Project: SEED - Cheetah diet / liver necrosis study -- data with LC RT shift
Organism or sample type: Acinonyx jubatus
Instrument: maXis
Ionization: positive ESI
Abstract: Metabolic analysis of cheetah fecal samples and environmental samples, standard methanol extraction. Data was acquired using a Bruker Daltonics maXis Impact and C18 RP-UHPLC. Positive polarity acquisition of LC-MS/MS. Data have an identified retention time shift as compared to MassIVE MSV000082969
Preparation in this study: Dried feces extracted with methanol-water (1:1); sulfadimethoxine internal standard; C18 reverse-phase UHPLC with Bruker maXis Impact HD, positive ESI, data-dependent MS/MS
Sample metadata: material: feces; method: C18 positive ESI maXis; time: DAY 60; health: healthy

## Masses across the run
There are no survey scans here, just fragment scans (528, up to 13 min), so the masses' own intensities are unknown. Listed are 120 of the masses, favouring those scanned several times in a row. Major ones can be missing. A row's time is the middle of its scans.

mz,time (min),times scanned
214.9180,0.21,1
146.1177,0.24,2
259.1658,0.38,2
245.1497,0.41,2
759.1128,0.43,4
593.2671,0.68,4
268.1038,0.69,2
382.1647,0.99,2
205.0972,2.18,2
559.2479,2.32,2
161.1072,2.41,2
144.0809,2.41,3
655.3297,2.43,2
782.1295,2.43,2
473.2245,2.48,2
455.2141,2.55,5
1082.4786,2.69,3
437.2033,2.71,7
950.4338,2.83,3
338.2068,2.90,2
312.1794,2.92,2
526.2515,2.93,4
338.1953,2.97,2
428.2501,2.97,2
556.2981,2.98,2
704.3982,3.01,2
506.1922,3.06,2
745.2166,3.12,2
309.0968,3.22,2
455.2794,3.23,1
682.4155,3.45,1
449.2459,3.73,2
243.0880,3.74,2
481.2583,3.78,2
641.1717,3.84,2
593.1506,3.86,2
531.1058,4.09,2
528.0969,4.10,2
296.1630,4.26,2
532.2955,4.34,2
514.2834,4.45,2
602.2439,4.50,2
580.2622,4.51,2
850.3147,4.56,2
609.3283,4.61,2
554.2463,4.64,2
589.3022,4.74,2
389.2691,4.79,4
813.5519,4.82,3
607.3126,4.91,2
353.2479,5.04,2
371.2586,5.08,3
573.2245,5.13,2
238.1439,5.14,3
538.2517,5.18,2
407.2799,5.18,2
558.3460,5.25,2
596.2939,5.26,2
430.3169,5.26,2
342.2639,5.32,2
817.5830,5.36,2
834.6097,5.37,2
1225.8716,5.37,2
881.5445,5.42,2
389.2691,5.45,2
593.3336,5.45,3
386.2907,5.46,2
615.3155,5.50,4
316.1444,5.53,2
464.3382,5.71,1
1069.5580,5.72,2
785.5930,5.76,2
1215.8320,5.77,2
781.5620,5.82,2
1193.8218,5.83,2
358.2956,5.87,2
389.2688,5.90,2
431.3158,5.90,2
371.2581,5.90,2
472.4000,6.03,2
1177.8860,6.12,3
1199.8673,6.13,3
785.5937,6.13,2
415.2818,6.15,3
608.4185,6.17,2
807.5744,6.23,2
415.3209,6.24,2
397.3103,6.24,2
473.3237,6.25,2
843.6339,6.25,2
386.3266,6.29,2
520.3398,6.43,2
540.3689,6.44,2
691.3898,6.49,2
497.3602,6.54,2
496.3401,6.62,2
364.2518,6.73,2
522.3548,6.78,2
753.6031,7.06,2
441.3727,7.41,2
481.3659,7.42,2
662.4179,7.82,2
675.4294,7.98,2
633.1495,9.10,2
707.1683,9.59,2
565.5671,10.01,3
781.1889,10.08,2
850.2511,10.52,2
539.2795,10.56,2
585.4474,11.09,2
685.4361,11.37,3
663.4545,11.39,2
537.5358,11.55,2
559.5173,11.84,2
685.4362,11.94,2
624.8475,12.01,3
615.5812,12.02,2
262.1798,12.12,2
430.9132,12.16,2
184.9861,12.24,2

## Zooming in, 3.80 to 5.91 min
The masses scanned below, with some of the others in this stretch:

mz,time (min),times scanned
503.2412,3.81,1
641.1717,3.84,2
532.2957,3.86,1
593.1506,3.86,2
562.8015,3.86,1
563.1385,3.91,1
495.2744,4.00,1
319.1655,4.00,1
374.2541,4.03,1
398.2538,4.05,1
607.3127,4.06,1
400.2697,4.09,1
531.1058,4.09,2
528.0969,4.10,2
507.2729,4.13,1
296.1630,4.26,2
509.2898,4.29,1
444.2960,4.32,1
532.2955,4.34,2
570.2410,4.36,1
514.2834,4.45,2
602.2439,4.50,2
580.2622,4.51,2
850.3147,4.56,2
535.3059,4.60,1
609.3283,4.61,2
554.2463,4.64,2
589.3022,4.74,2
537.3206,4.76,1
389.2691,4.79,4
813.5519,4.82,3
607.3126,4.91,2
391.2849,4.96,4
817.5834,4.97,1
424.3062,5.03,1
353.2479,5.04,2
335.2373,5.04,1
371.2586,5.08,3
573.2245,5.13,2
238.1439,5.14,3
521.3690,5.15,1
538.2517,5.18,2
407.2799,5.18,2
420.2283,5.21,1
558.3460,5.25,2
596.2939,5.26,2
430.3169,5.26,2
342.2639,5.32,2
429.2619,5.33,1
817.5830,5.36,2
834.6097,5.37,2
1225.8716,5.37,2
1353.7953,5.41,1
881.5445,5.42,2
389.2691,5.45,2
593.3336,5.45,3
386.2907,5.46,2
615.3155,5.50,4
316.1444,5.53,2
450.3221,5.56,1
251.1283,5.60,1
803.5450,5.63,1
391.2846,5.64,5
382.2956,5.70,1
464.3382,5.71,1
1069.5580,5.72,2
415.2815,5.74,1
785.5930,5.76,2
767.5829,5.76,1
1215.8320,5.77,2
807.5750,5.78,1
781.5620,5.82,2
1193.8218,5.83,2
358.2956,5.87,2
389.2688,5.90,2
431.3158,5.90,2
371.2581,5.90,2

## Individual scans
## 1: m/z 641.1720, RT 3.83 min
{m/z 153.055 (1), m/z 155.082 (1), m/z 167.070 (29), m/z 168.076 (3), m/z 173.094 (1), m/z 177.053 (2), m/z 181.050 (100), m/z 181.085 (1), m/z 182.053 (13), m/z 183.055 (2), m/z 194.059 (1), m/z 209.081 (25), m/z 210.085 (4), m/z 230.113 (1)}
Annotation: Best ion formula, uncertain: C28H33O17+. Estimated probability 0.67.
Peaks: 167.070: C9H11O3+ | 181.050: C9H9O4+ | 209.081: C11H13O4+

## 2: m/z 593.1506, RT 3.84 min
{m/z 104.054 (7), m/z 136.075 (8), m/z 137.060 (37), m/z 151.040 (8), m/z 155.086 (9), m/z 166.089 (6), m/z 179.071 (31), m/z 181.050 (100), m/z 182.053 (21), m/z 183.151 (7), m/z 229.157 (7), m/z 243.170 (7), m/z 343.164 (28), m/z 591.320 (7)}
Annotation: Best ion formula, uncertain: C27H29O15+. This scan alone may not settle the call. Estimated probability 0.82.
Peaks: 137.060: C8H9O2+ | 151.040: C8H7O3+ | 155.086: C12H11+ | 179.071: C10H11O3+ | 181.050: C9H9O4+

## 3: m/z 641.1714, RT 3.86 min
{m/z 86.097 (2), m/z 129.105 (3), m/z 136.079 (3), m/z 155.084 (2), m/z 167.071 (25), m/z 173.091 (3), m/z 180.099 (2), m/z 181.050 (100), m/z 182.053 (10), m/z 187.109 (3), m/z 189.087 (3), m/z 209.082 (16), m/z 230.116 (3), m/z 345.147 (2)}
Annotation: Composition C28H33O17+; not identified further. Another ion of the same compound would help confirm this. Estimated probability 0.92.
Peaks: 167.071: C9H11O3+ | 181.050: C9H9O4+

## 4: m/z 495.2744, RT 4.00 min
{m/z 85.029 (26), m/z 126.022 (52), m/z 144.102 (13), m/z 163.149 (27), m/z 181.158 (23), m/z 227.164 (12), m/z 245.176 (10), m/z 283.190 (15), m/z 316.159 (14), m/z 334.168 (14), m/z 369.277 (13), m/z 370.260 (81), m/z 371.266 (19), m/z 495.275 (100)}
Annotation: Likely formula C22H42N2O8S ([M+H]+, ion C22H43N2O8S+). Estimated probability 0.86.
Structure candidates for C22H42N2O8S [M+H]+, most likely first: 21% C[N+](C)(C)CC(CC(=O)[O-])OC(=O)CCCCCCCCCCCC(=O)NCCS(=O)(=O)O (in silico) | 79% something else
Peaks: 85.029: C4H5O2+ | 126.022: C2H8NO3S+ | 144.102: C7H14NO2+ | 163.149: C12H19+ | 181.158: C12H21O+ | 227.164: C13H23O3+ | 245.176: C13H25O4+ | 283.190: C16H27O4+ | 316.159: C15H26NO4S+ | 334.168: C15H28NO5S+ | 370.260: C20H36NO5+ | 495.275: precursor

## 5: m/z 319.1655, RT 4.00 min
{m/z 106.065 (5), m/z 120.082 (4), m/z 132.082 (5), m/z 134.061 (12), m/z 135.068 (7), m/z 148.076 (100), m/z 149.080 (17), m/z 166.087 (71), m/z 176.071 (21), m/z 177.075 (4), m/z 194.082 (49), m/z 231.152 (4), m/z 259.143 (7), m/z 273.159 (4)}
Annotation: Likely formula C17H22N2O4 ([M+H]+, ion C17H23N2O4+). Estimated probability 0.88.
Peaks: 106.065: C7H8N+ | 120.082: C8H10N+ | 132.082: C9H10N+ | 134.061: C8H8NO+ | 148.076: C9H10NO+ | 166.087: C9H12NO2+ | 176.071: C10H10NO2+ | 194.082: C10H12NO3+

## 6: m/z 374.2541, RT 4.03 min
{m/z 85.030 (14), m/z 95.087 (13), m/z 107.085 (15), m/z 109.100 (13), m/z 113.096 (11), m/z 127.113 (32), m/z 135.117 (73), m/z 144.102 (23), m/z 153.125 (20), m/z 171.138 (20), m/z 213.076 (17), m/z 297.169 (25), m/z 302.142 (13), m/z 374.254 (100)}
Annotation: Likely formula C19H35NO6 ([M+H]+, ion C19H36NO6+). Estimated probability 0.77.
Structure candidates for C19H35NO6 [M+H]+, most likely first: 12% CCCCCC(O)C1CCC(CC(=O)OC(CC(=O)[O-])C[N+](C)(C)C)O1 (in silico) | 88% something else
Peaks: 113.096: C7H13O+ | 127.113: C8H15O+ | 135.117: C10H15+ | 144.102: C7H14NO2+ | 171.138: C10H19O2+ | 374.254: precursor

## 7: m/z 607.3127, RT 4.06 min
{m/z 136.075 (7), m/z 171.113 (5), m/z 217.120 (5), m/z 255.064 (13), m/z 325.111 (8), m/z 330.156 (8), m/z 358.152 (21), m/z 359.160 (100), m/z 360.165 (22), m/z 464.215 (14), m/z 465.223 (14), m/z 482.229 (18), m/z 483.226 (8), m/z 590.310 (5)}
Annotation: Likely formula C33H42N4O7 ([M+H]+, ion C33H43N4O7+). Estimated probability 0.88.
Peaks: 136.075: C8H10NO+ | 171.113: C8H15N2O2+ | 255.064: C13H9N3O3+• | 330.156: C15H24NO7+ | 358.152: C19H22N2O5+• | 359.160: C19H23N2O5+ | 482.229: C26H32N3O6+

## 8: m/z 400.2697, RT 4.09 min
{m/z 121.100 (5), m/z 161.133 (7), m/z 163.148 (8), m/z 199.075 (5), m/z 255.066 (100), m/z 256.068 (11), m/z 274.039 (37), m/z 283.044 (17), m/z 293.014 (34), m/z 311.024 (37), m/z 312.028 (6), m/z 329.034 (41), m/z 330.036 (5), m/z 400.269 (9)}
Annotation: Composition C21H38NO6+; not identified further. This scan alone may not settle the call. Some main peaks are unassigned, so the spectrum may be mixed.

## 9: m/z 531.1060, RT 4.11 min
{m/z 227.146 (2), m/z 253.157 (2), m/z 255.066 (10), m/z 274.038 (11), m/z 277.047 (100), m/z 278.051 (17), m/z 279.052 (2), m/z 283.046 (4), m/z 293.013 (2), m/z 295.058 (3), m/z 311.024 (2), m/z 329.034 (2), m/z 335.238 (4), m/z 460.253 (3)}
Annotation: Composition C30H20NaO8+; not identified further. Estimated probability 0.99.
Peaks: 255.066: C15H11O4+ | 277.047: C15H10NaO4+ | 283.046: C12H11O8+

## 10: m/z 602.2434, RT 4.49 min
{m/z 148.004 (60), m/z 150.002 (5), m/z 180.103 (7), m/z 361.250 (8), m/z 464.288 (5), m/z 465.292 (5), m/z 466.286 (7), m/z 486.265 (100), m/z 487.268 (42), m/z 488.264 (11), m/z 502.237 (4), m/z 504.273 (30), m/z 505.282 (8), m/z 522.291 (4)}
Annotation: Level 2: C26H45NO9S2 | [M+Na]+ | CC(CCC(=O)NCCS(=O)(=O)O)C1CCC2C3CCC4CC(OS(=O)(=O)O)CCC4(C)C3CC(O)C12C Ambiguous: CC(CCC(=O)NCCS(=O)(=O)O)C1CCC2C3C(O)CC4CC(OS(=O)(=O)O)CCC4(C)C3CCC12C fits too.
Peaks: 486.265: C25H42O7S+• | 505.282: C25H45O8S+

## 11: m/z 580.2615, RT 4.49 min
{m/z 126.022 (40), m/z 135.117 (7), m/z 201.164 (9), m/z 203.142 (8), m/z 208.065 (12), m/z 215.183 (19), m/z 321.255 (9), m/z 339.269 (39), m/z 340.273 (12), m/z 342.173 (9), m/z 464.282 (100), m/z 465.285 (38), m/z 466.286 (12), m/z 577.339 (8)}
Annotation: Comes out with scan 10, and together they fit one molecule, C26H45NO9S2, as [M+Na]+ there and [M+H]+ here. C26H45NO9S2, [M+H]+, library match (level 2). SMILES CC(CCC(=O)NCCS(=O)(=O)O)C1CCC2C3CCC4CC(OS(=O)(=O)O)CCC4(C)C3CC(O)C12C Regioisomers cannot be ruled out by MS2.
Peaks: 126.022: C2H8NO3S+ | 135.117: C10H15+ | 201.164: C15H21+ | 208.065: C7H14NO4S+ | 215.183: C13H27S+ | 339.269: C24H35O+ | 342.173: C17H28NO4S+

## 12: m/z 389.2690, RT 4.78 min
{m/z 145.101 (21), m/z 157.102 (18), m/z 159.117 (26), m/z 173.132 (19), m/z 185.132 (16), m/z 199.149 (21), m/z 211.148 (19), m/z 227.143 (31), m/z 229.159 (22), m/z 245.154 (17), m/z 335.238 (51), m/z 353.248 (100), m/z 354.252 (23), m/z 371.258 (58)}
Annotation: Composition C24H37O4+; not identified further. Estimated probability 1.00.
Peaks: 145.101: C11H13+ | 157.102: C12H13+ | 159.117: C12H15+ | 173.132: C13H17+ | 185.132: C14H17+ | 199.149: C15H19+ | 211.148: C16H19+ | 227.143: C16H19O+ | 229.159: C16H21O+ | 245.154: C16H21O2+ | 335.238: C24H31O+ | 353.248: C24H33O2+ | 371.258: C24H35O3+

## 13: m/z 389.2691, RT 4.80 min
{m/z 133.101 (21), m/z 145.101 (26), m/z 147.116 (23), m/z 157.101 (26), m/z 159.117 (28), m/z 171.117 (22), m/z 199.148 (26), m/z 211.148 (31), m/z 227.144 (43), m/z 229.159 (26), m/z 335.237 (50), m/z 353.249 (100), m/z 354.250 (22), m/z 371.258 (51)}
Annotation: Composition C24H37O4+; not identified further. Estimated probability 1.00. Class: Steroids and steroid derivatives.
Peaks: 133.101: C10H13+ | 145.101: C11H13+ | 147.116: C11H15+ | 157.101: C12H13+ | 159.117: C12H15+ | 171.117: C13H15+ | 199.148: C15H19+ | 211.148: C16H19+ | 227.144: C16H19O+ | 229.159: C16H21O+ | 335.237: C24H31O+ | 353.249: C24H33O2+ | 371.258: C24H35O3+

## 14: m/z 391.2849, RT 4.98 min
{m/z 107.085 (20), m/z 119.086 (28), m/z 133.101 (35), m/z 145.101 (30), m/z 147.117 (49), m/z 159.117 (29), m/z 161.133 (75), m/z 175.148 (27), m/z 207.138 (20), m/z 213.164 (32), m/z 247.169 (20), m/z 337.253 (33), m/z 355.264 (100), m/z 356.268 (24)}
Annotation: Likely formula C24H38O4 ([M+H]+, ion C24H39O4+). Estimated probability 0.79.
Structure candidates, most likely first: 16% CC(CCC(=O)O)C1CCC2C3CC(=O)C4CC(O)CCC4(C)C3CCC12C as [M+H]+ | 6% 3beta,7beta-Dihydroxychol-5-en-24-oic Acid, CC(CCC(=O)O)C1CCC2C3C(O)C=C4CC(O)CCC4(C)C3CCC12C as [M+H]+ | 4% Muricholic acid, CC(CCC(=O)O)C1CCC2C3C(O)C(O)C4CC(O)CCC4(C)C3CCC12C as [M+H-H2O]+ | 4% 12alpha-hydroxy-3-oxo-5beta-cholan-24-oate, CC(CCC(=O)O)C1CCC2C3CCC4CC(=O)CCC4(C)C3CC(O)C12C as [M+H]+ | 70% something else
Peaks: 107.085: C8H11+ | 119.086: C9H11+ | 133.101: C10H13+ | 145.101: C11H13+ | 147.117: C11H15+ | 159.117: C12H15+ | 161.133: C12H17+ | 175.148: C13H19+ | 207.138: C13H19O2+ | 213.164: C16H21+ | 247.169: C16H23O2+ | 337.253: C24H33O+ | 355.264: C24H35O2+

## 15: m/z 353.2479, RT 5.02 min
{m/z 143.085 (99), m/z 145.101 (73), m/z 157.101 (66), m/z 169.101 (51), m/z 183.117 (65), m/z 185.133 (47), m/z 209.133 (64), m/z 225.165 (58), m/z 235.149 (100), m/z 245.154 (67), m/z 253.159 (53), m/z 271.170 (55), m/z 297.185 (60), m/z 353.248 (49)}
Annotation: Composition C24H33O2+; not identified further. Estimated probability 1.00. Class: Steroids and steroid derivatives. Possibly formed in the source.
Peaks: 143.085: C11H11+ | 145.101: C11H13+ | 157.101: C12H13+ | 169.101: C13H13+ | 183.117: C14H15+ | 185.133: C14H17+ | 209.133: C16H17+ | 225.165: C17H21+ | 235.149: C18H19+ | 245.154: C16H21O2+ | 253.159: C18H21O+ | 271.170: C18H23O2+ | 297.185: C20H25O2+ | 353.248: precursor

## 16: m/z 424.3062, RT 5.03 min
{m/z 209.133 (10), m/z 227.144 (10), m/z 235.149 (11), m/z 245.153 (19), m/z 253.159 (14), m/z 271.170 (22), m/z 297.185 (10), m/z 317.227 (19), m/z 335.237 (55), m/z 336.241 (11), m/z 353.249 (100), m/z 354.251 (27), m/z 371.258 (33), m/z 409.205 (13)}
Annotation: Tentatively 7-Ketodeoxycholic acid, CC(CCC(=O)O)C1CCC2C3C(=O)CC4CC(O)CCC4(C)C3CC(O)C12C (C24H38O5, [M+NH4]+). Estimated probability 0.66.
Structure candidates for C24H38O5 [M+NH4]+, most likely first: 66% 7-Ketodeoxycholic acid, CC(CCC(=O)O)C1CCC2C3C(=O)CC4CC(O)CCC4(C)C3CC(O)C12C | 34% something else
Peaks: 209.133: C16H17+ | 335.237: C24H31O+ | 353.249: C24H33O2+ | 371.258: C24H35O3+

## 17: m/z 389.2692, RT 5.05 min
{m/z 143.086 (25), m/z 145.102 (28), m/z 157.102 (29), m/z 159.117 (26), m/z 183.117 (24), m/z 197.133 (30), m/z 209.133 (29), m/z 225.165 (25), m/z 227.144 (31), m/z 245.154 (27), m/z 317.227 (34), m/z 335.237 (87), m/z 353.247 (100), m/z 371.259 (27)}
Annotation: Composition C24H37O4+; not identified further. Estimated probability 1.00.
Peaks: 143.086: C11H11+ | 145.102: C11H13+ | 157.102: C12H13+ | 159.117: C12H15+ | 183.117: C14H15+ | 197.133: C15H17+ | 209.133: C16H17+ | 225.165: C17H21+ | 227.144: C16H19O+ | 245.154: C16H21O2+ | 317.227: C24H29+ | 335.237: C24H31O+ | 353.247: C24H33O2+ | 371.259: C24H35O3+

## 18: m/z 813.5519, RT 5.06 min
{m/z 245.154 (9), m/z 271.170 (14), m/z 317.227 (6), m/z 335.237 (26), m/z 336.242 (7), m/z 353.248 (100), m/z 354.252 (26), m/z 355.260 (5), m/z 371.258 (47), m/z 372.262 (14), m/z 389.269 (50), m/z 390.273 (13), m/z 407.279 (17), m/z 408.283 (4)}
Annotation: Composition C48H77O10+; not identified further. Estimated probability 1.00. Class: Steroids and steroid derivatives.
Peaks: 245.154: C16H21O2+ | 271.170: C18H23O2+ | 317.227: C24H29+ | 335.237: C24H31O+ | 353.248: C24H33O2+ | 371.258: C24H35O3+ | 389.269: C24H37O4+ | 407.279: C24H39O5+

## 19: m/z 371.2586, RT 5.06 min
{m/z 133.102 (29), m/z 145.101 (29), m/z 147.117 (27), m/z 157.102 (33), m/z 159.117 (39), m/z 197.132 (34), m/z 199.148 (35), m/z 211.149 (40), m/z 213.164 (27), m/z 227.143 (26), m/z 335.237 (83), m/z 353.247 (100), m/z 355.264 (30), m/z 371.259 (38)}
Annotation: Appears at about the same time as scan 16, and together they fit one molecule, C24H38O5, as [M+NH4]+ there and [M+H-2H2O]+ here. The ion is then C24H35O3+.
Peaks: 133.102: C10H13+ | 145.101: C11H13+ | 147.117: C11H15+ | 157.102: C12H13+ | 159.117: C12H15+ | 197.132: C15H17+ | 199.148: C15H19+ | 211.149: C16H19+ | 213.164: C16H21+ | 227.143: C16H19O+ | 335.237: C24H31O+ | 353.247: C24H33O2+ | 371.259: precursor

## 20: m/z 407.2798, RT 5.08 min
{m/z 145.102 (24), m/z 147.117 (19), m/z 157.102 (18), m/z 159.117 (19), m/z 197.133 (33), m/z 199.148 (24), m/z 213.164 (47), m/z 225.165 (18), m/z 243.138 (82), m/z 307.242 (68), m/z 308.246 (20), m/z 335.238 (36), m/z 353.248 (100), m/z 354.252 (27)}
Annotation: Putatively 3-alpha-7-beta-12-keto (C24H38O5, [M+H]+): CC(CCC(=O)O)C1CCC2C3C(O)CC4CC(O)CCC4(C)C3CC(=O)C12C.
Peaks: 145.102: C11H13+ | 147.117: C11H15+ | 157.102: C12H13+ | 159.117: C12H15+ | 197.133: C15H17+ | 199.148: C15H19+ | 213.164: C16H21+ | 307.242: C23H31+ | 335.238: C24H31O+ | 353.248: C24H33O2+

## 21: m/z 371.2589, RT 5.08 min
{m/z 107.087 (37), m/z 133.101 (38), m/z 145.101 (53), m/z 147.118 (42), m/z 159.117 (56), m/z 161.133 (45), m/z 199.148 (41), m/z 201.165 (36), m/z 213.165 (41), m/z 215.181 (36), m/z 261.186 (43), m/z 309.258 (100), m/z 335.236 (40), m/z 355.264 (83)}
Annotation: Elutes with scan 16, and the two masses fit one molecule, C24H38O5, as [M+NH4]+ there and [M+H-2H2O]+ here. That would make the ion C24H35O3+.
Peaks: 107.087: C8H11+ | 133.101: C10H13+ | 145.101: C11H13+ | 147.118: C11H15+ | 159.117: C12H15+ | 161.133: C12H17+ | 199.148: C15H19+ | 309.258: C23H33+ | 335.236: C24H31O+

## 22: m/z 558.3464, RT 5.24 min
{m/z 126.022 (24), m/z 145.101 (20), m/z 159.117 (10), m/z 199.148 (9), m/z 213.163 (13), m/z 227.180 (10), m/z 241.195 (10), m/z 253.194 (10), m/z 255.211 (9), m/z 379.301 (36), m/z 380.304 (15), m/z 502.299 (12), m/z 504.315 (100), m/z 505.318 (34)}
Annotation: Level 3: related to the [M+H]+ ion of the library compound, CC(CCC(O)C(C)C(=O)NCCS(=O)(=O)O)C1CCC2C3C(O)CC4CC(O)CCC4(C)C3CC(O)C12C, with -O (-15.9949 Da). Formula C29H51NO7S, [M+H]+. The link is tentative.
Peaks: 126.022: C2H8NO3S+ | 145.101: C11H13+ | 159.117: C12H15+ | 199.148: C15H19+ | 227.180: C17H23+ | 241.195: C18H25+ | 255.211: C19H27+ | 379.301: C27H39O+ | 504.315: C29H46NO4S+

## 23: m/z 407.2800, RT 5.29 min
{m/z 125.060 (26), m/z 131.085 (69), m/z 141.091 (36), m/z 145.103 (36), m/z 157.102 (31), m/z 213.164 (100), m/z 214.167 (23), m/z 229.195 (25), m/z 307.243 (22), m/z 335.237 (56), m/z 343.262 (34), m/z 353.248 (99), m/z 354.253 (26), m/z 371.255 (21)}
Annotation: Likely formula C24H38O5 ([M+H]+, ion C24H39O5+). Estimated probability 0.87.
Structure candidates for C24H38O5 [M+H]+, most likely first: 10% CC(CCC(=O)O)C1CCC2C3C(=CC(O)C12C)C1(C)CCC(O)CC1CC3O | 6% 3alpha,12beta-Dihydroxy-11-oxo-5beta-cholan-24-oic Acid, CC(CCC(=O)O)C1CCC2C3CCC4CC(O)CCC4(C)C3C(=O)C(O)C12C | 3% CC(CCC(=O)O)C1CCC2C3C(O)CC4CC(O)CCC4(C)C3C(=O)CC12C | 81% something else
Peaks: 125.060: C7H9O2+ | 131.085: C10H11+ | 141.091: C8H13O2+ | 157.102: C12H13+ | 213.164: C16H21+ | 229.195: C17H25+ | 307.243: C23H31+ | 335.237: C24H31O+ | 343.262: C23H35O2+ | 353.248: C24H33O2+

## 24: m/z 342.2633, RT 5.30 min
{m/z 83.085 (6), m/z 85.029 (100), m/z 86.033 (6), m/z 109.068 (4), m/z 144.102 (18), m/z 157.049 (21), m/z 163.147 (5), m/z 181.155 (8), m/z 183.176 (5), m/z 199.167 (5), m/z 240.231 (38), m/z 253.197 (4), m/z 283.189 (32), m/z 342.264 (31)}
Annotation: Fragments are those of a acylcarnitine. Mass fits CAR 12:1, C19H35NO4, as [M+H]+. Double-bond position and branching are not determined.
Peaks: 83.085: C6H11+ | 85.029: C4H5O2+ | 144.102: C7H14NO2+ | 157.049: C7H9O4+ | 163.147: C12H19+ | 342.264: precursor

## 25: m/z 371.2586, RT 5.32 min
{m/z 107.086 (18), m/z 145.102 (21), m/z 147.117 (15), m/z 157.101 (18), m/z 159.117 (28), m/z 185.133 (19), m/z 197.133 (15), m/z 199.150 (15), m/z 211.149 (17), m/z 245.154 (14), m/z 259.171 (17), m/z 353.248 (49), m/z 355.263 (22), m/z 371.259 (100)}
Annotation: This mass peaks at the same time as that of scan 16, and the two masses fit one molecule, C24H38O5, as [M+NH4]+ there and [M+H-2H2O]+ here. The ion is then C24H35O3+.
Peaks: 107.086: C8H11+ | 145.102: C11H13+ | 147.117: C11H15+ | 157.101: C12H13+ | 159.117: C12H15+ | 185.133: C14H17+ | 197.133: C15H17+ | 211.149: C16H19+ | 245.154: C16H21O2+ | 353.248: C24H33O2+ | 371.259: precursor

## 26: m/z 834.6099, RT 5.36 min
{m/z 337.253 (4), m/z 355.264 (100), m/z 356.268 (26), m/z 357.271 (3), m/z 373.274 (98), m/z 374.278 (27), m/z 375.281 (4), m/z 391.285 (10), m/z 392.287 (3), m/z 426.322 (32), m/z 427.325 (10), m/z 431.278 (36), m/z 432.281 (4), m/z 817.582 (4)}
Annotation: Composition C48H84NO10+; not identified further. Estimated probability 0.97.
Peaks: 355.264: C24H35O2+ | 373.274: C24H37O3+ | 391.285: C24H39O4+ | 426.322: C24H44NO5+

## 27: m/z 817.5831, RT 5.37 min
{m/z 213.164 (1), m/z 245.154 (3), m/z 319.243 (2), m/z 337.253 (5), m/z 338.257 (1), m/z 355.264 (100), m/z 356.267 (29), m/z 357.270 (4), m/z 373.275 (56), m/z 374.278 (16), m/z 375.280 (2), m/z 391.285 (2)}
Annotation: Composition C48H81O10+; not identified further. Estimated probability 1.00. Class: Steroids and steroid derivatives.
Peaks: 337.253: C24H33O+ | 355.264: C24H35O2+ | 373.275: C24H37O3+

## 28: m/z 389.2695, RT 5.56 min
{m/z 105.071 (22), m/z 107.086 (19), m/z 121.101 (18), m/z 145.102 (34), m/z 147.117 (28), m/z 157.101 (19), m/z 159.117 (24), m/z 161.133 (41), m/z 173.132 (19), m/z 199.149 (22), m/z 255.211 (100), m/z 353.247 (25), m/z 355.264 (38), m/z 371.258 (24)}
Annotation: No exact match. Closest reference: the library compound, CC(C=CC(=O)O)C1CCC2C3CCC4CC(O)CCC4(C)C3CC(O)C12C ([M+H-2H2O]+ 355.2632), shifted by +34.0055 (+H2O2). That gives C24H37O4+. The formula is firmer than the structure.
Peaks: 107.086: C8H11+ | 121.101: C9H13+ | 145.102: C11H13+ | 147.117: C11H15+ | 157.101: C12H13+ | 159.117: C12H15+ | 161.133: C12H17+ | 173.132: C13H17+ | 199.149: C15H19+ | 255.211: C19H27+ | 353.247: C24H33O2+ | 371.258: C24H35O3+

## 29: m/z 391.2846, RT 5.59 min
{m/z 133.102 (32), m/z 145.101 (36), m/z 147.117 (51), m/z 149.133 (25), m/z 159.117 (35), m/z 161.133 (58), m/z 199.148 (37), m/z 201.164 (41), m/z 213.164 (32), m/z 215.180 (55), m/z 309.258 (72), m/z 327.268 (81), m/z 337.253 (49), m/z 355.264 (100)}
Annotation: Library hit: 12-Ketolithocholic acid; C24H38O4; [M+H]+; CC(CCC(=O)O)C1CCC2C3CCC4CC(O)CCC4(C)C3CC(=O)C12C.
Peaks: 133.102: C10H13+ | 145.101: C11H13+ | 147.117: C11H15+ | 149.133: C11H17+ | 159.117: C12H15+ | 161.133: C12H17+ | 199.148: C15H19+ | 201.164: C15H21+ | 213.164: C16H21+ | 215.180: C16H23+ | 309.258: C23H33+ | 327.268: C23H35O+ | 337.253: C24H33O+ | 355.264: C24H35O2+

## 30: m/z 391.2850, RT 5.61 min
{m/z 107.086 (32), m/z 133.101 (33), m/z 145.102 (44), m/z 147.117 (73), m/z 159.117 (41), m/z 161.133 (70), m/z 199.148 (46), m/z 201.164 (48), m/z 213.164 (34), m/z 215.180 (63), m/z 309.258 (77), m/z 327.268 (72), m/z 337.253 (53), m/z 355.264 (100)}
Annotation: Putatively 12-Ketolithocholic acid (C24H38O4, [M+H]+): CC(CCC(=O)O)C1CCC2C3CCC4CC(O)CCC4(C)C3CC(=O)C12C.
Peaks: 107.086: C8H11+ | 133.101: C10H13+ | 145.102: C11H13+ | 147.117: C11H15+ | 159.117: C12H15+ | 161.133: C12H17+ | 199.148: C15H19+ | 201.164: C15H21+ | 213.164: C16H21+ | 215.180: C16H23+ | 309.258: C23H33+ | 327.268: C23H35O+ | 337.253: C24H33O+ | 355.264: C24H35O2+

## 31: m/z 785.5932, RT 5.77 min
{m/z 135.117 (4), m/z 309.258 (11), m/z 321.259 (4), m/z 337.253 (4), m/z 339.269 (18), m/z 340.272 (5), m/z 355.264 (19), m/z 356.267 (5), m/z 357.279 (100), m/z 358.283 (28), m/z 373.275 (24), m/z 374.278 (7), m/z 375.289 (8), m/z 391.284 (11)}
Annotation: Composition C48H81O8+; not identified further. Estimated probability 1.00.
Peaks: 309.258: C23H33+ | 337.253: C24H33O+ | 339.269: C24H35O+ | 355.264: C24H35O2+ | 357.279: C24H37O2+ | 373.275: C24H37O3+ | 375.289: C24H39O3+ | 391.284: C24H39O4+

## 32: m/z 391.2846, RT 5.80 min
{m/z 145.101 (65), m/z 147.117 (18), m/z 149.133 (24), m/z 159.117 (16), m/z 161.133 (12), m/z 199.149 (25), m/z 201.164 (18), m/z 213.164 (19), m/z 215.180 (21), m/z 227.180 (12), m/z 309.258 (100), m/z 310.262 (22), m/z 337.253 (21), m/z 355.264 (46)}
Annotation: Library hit: 12-Ketolithocholic acid; C24H38O4; [M+H]+; CC(CCC(=O)O)C1CCC2C3CCC4CC(O)CCC4(C)C3CC(=O)C12C.
Peaks: 145.101: C11H13+ | 147.117: C11H15+ | 149.133: C11H17+ | 159.117: C12H15+ | 161.133: C12H17+ | 199.149: C15H19+ | 201.164: C15H21+ | 213.164: C16H21+ | 215.180: C16H23+ | 227.180: C17H23+ | 309.258: C23H33+ | 337.253: C24H33O+ | 355.264: C24H35O2+

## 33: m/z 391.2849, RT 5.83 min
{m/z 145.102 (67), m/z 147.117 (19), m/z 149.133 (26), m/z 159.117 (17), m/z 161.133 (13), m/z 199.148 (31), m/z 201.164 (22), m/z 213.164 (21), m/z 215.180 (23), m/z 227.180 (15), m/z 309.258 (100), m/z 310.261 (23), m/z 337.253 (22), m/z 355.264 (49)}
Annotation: Level 2: 12-Ketolithocholic acid | C24H38O4 | [M+H]+ | CC(CCC(=O)O)C1CCC2C3CCC4CC(O)CCC4(C)C3CC(=O)C12C No standard was run, so an isomer is possible.
Peaks: 145.102: C11H13+ | 147.117: C11H15+ | 149.133: C11H17+ | 159.117: C12H15+ | 161.133: C12H17+ | 199.148: C15H19+ | 201.164: C15H21+ | 213.164: C16H21+ | 215.180: C16H23+ | 227.180: C17H23+ | 309.258: C23H33+ | 337.253: C24H33O+ | 355.264: C24H35O2+

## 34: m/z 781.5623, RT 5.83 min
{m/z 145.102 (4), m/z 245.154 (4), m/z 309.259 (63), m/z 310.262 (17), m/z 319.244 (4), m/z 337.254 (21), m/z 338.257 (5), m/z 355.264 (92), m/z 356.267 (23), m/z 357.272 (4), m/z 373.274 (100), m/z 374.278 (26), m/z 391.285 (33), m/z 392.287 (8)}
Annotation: Composition C48H77O8+; not identified further. Estimated probability 1.00.
Peaks: 309.259: C23H33+ | 337.254: C24H33O+ | 355.264: C24H35O2+ | 373.274: C24H37O3+ | 391.285: C24H39O4+

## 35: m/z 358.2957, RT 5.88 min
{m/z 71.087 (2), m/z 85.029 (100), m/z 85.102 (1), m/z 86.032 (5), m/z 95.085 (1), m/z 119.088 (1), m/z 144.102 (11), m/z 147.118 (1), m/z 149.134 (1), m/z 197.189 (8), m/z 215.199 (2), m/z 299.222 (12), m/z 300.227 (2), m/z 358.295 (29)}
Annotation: Lipid: CAR 13:0 (C20H39NO4, [M+H]+).
Peaks: 85.029: C4H5O2+ | 144.102: C7H14NO2+ | 197.189: C13H25O+ | 299.222: C17H31O4+ | 358.295: precursor

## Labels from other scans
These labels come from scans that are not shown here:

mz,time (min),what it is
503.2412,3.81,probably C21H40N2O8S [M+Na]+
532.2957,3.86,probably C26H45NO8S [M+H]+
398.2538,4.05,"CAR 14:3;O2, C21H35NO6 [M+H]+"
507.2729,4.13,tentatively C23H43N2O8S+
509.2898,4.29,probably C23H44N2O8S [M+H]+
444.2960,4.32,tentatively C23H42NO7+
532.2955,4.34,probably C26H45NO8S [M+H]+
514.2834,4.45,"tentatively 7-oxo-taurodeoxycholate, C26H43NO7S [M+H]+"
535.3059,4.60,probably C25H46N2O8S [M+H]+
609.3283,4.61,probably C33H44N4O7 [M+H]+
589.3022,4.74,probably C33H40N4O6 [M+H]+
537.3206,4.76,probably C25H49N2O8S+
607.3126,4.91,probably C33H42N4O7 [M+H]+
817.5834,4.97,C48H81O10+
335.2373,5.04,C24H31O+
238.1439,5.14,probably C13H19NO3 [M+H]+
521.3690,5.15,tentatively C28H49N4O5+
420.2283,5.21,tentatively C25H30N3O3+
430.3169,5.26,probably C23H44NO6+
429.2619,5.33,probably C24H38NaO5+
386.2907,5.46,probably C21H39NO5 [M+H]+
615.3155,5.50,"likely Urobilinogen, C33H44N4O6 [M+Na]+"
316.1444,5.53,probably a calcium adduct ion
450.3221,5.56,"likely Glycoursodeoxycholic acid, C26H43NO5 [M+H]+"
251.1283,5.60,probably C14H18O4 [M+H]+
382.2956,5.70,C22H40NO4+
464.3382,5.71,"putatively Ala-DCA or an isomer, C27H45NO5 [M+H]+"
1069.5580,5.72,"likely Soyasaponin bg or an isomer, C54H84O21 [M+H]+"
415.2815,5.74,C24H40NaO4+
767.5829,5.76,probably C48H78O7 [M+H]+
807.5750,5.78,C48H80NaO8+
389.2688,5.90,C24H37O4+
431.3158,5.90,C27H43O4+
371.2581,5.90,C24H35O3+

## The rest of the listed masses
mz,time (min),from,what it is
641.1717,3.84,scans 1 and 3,tentatively C28H33O17+
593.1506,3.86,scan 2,tentatively C27H29O15+
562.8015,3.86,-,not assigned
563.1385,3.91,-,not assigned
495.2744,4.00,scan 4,probably C22H42N2O8S [M+H]+
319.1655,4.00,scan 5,probably C17H22N2O4 [M+H]+
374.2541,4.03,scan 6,probably C19H35NO6 [M+H]+
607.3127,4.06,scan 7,probably C33H42N4O7 [M+H]+
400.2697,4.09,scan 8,probably C21H38NO6+ (the spectrum may be mixed)
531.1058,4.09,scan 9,C30H20NaO8+
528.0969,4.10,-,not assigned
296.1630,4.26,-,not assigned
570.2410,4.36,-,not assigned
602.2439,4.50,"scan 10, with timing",probably [M+Na]+ of the molecule that gives 580.2622 (C26H45NO9S2)
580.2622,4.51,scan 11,"putatively CC(CCC(=O)NCCS(=O)(=O)O)C1CCC2C3CCC4CC(OS(=O)(=O)O)CCC4(C)C3CC(O)C12C, C26H45NO9S2 [M+H]+"
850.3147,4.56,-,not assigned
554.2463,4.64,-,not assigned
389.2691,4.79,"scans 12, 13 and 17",C24H37O4+
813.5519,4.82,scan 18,C48H77O10+
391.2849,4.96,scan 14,probably C24H38O4 [M+H]+
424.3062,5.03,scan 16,"tentatively 7-Ketodeoxycholic acid, C24H38O5 [M+NH4]+"
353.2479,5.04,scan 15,C24H33O2+
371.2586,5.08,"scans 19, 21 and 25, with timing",probably [M+H-2H2O]+ of the molecule that gives 424.3062 (tentatively 7-Ketodeoxycholic acid)
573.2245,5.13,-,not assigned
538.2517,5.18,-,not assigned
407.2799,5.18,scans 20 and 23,"putatively 3-alpha-7-beta-12-keto, C24H38O5 [M+H]+"
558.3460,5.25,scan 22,probably C29H51NO7S [M+H]+
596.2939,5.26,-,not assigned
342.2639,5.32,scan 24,"CAR 12:1, C19H35NO4 [M+H]+"
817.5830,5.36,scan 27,C48H81O10+
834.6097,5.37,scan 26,C48H84NO10+
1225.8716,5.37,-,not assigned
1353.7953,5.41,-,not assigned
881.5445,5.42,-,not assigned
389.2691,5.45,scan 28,C24H37O4+
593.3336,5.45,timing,probably [M+H]+ of the molecule that gives 615.3155 (likely Urobilinogen)
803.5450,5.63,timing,probably [2M+Na]+ of the molecule that gives 391.2846 (putatively 12-Ketolithocholic acid)
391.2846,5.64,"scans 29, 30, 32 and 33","putatively 12-Ketolithocholic acid, C24H38O4 [M+H]+"
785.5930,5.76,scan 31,C48H81O8+
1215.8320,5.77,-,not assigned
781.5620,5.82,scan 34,C48H77O8+
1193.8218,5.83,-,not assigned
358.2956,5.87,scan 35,"CAR 13:0, C20H39NO4 [M+H]+"

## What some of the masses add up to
- At 4.51 min, 2 masses probably come from one molecule, putatively CC(CCC(=O)NCCS(=O)(=O)O)C1CCC2C3CCC4CC(OS(=O)(=O)O)CCC4(C)C3CC(O)C12C (C26H45NO9S2): 580.2622 [M+H]+ and 602.2439 [M+Na]+.
- At 5.03 min, 2 masses probably come from one molecule, tentatively 7-Ketodeoxycholic acid (C24H38O5): 424.3062 [M+NH4]+ and 371.2586 [M+H-2H2O]+.
- At 5.50 min, 2 masses probably come from one molecule, likely Urobilinogen (C33H44N4O6): 615.3155 [M+Na]+ and 593.3336 [M+H]+.
- At 5.64 min, 2 masses probably come from one molecule, putatively 12-Ketolithocholic acid (C24H38O4): 391.2846 [M+H]+ and 803.5450 [2M+Na]+.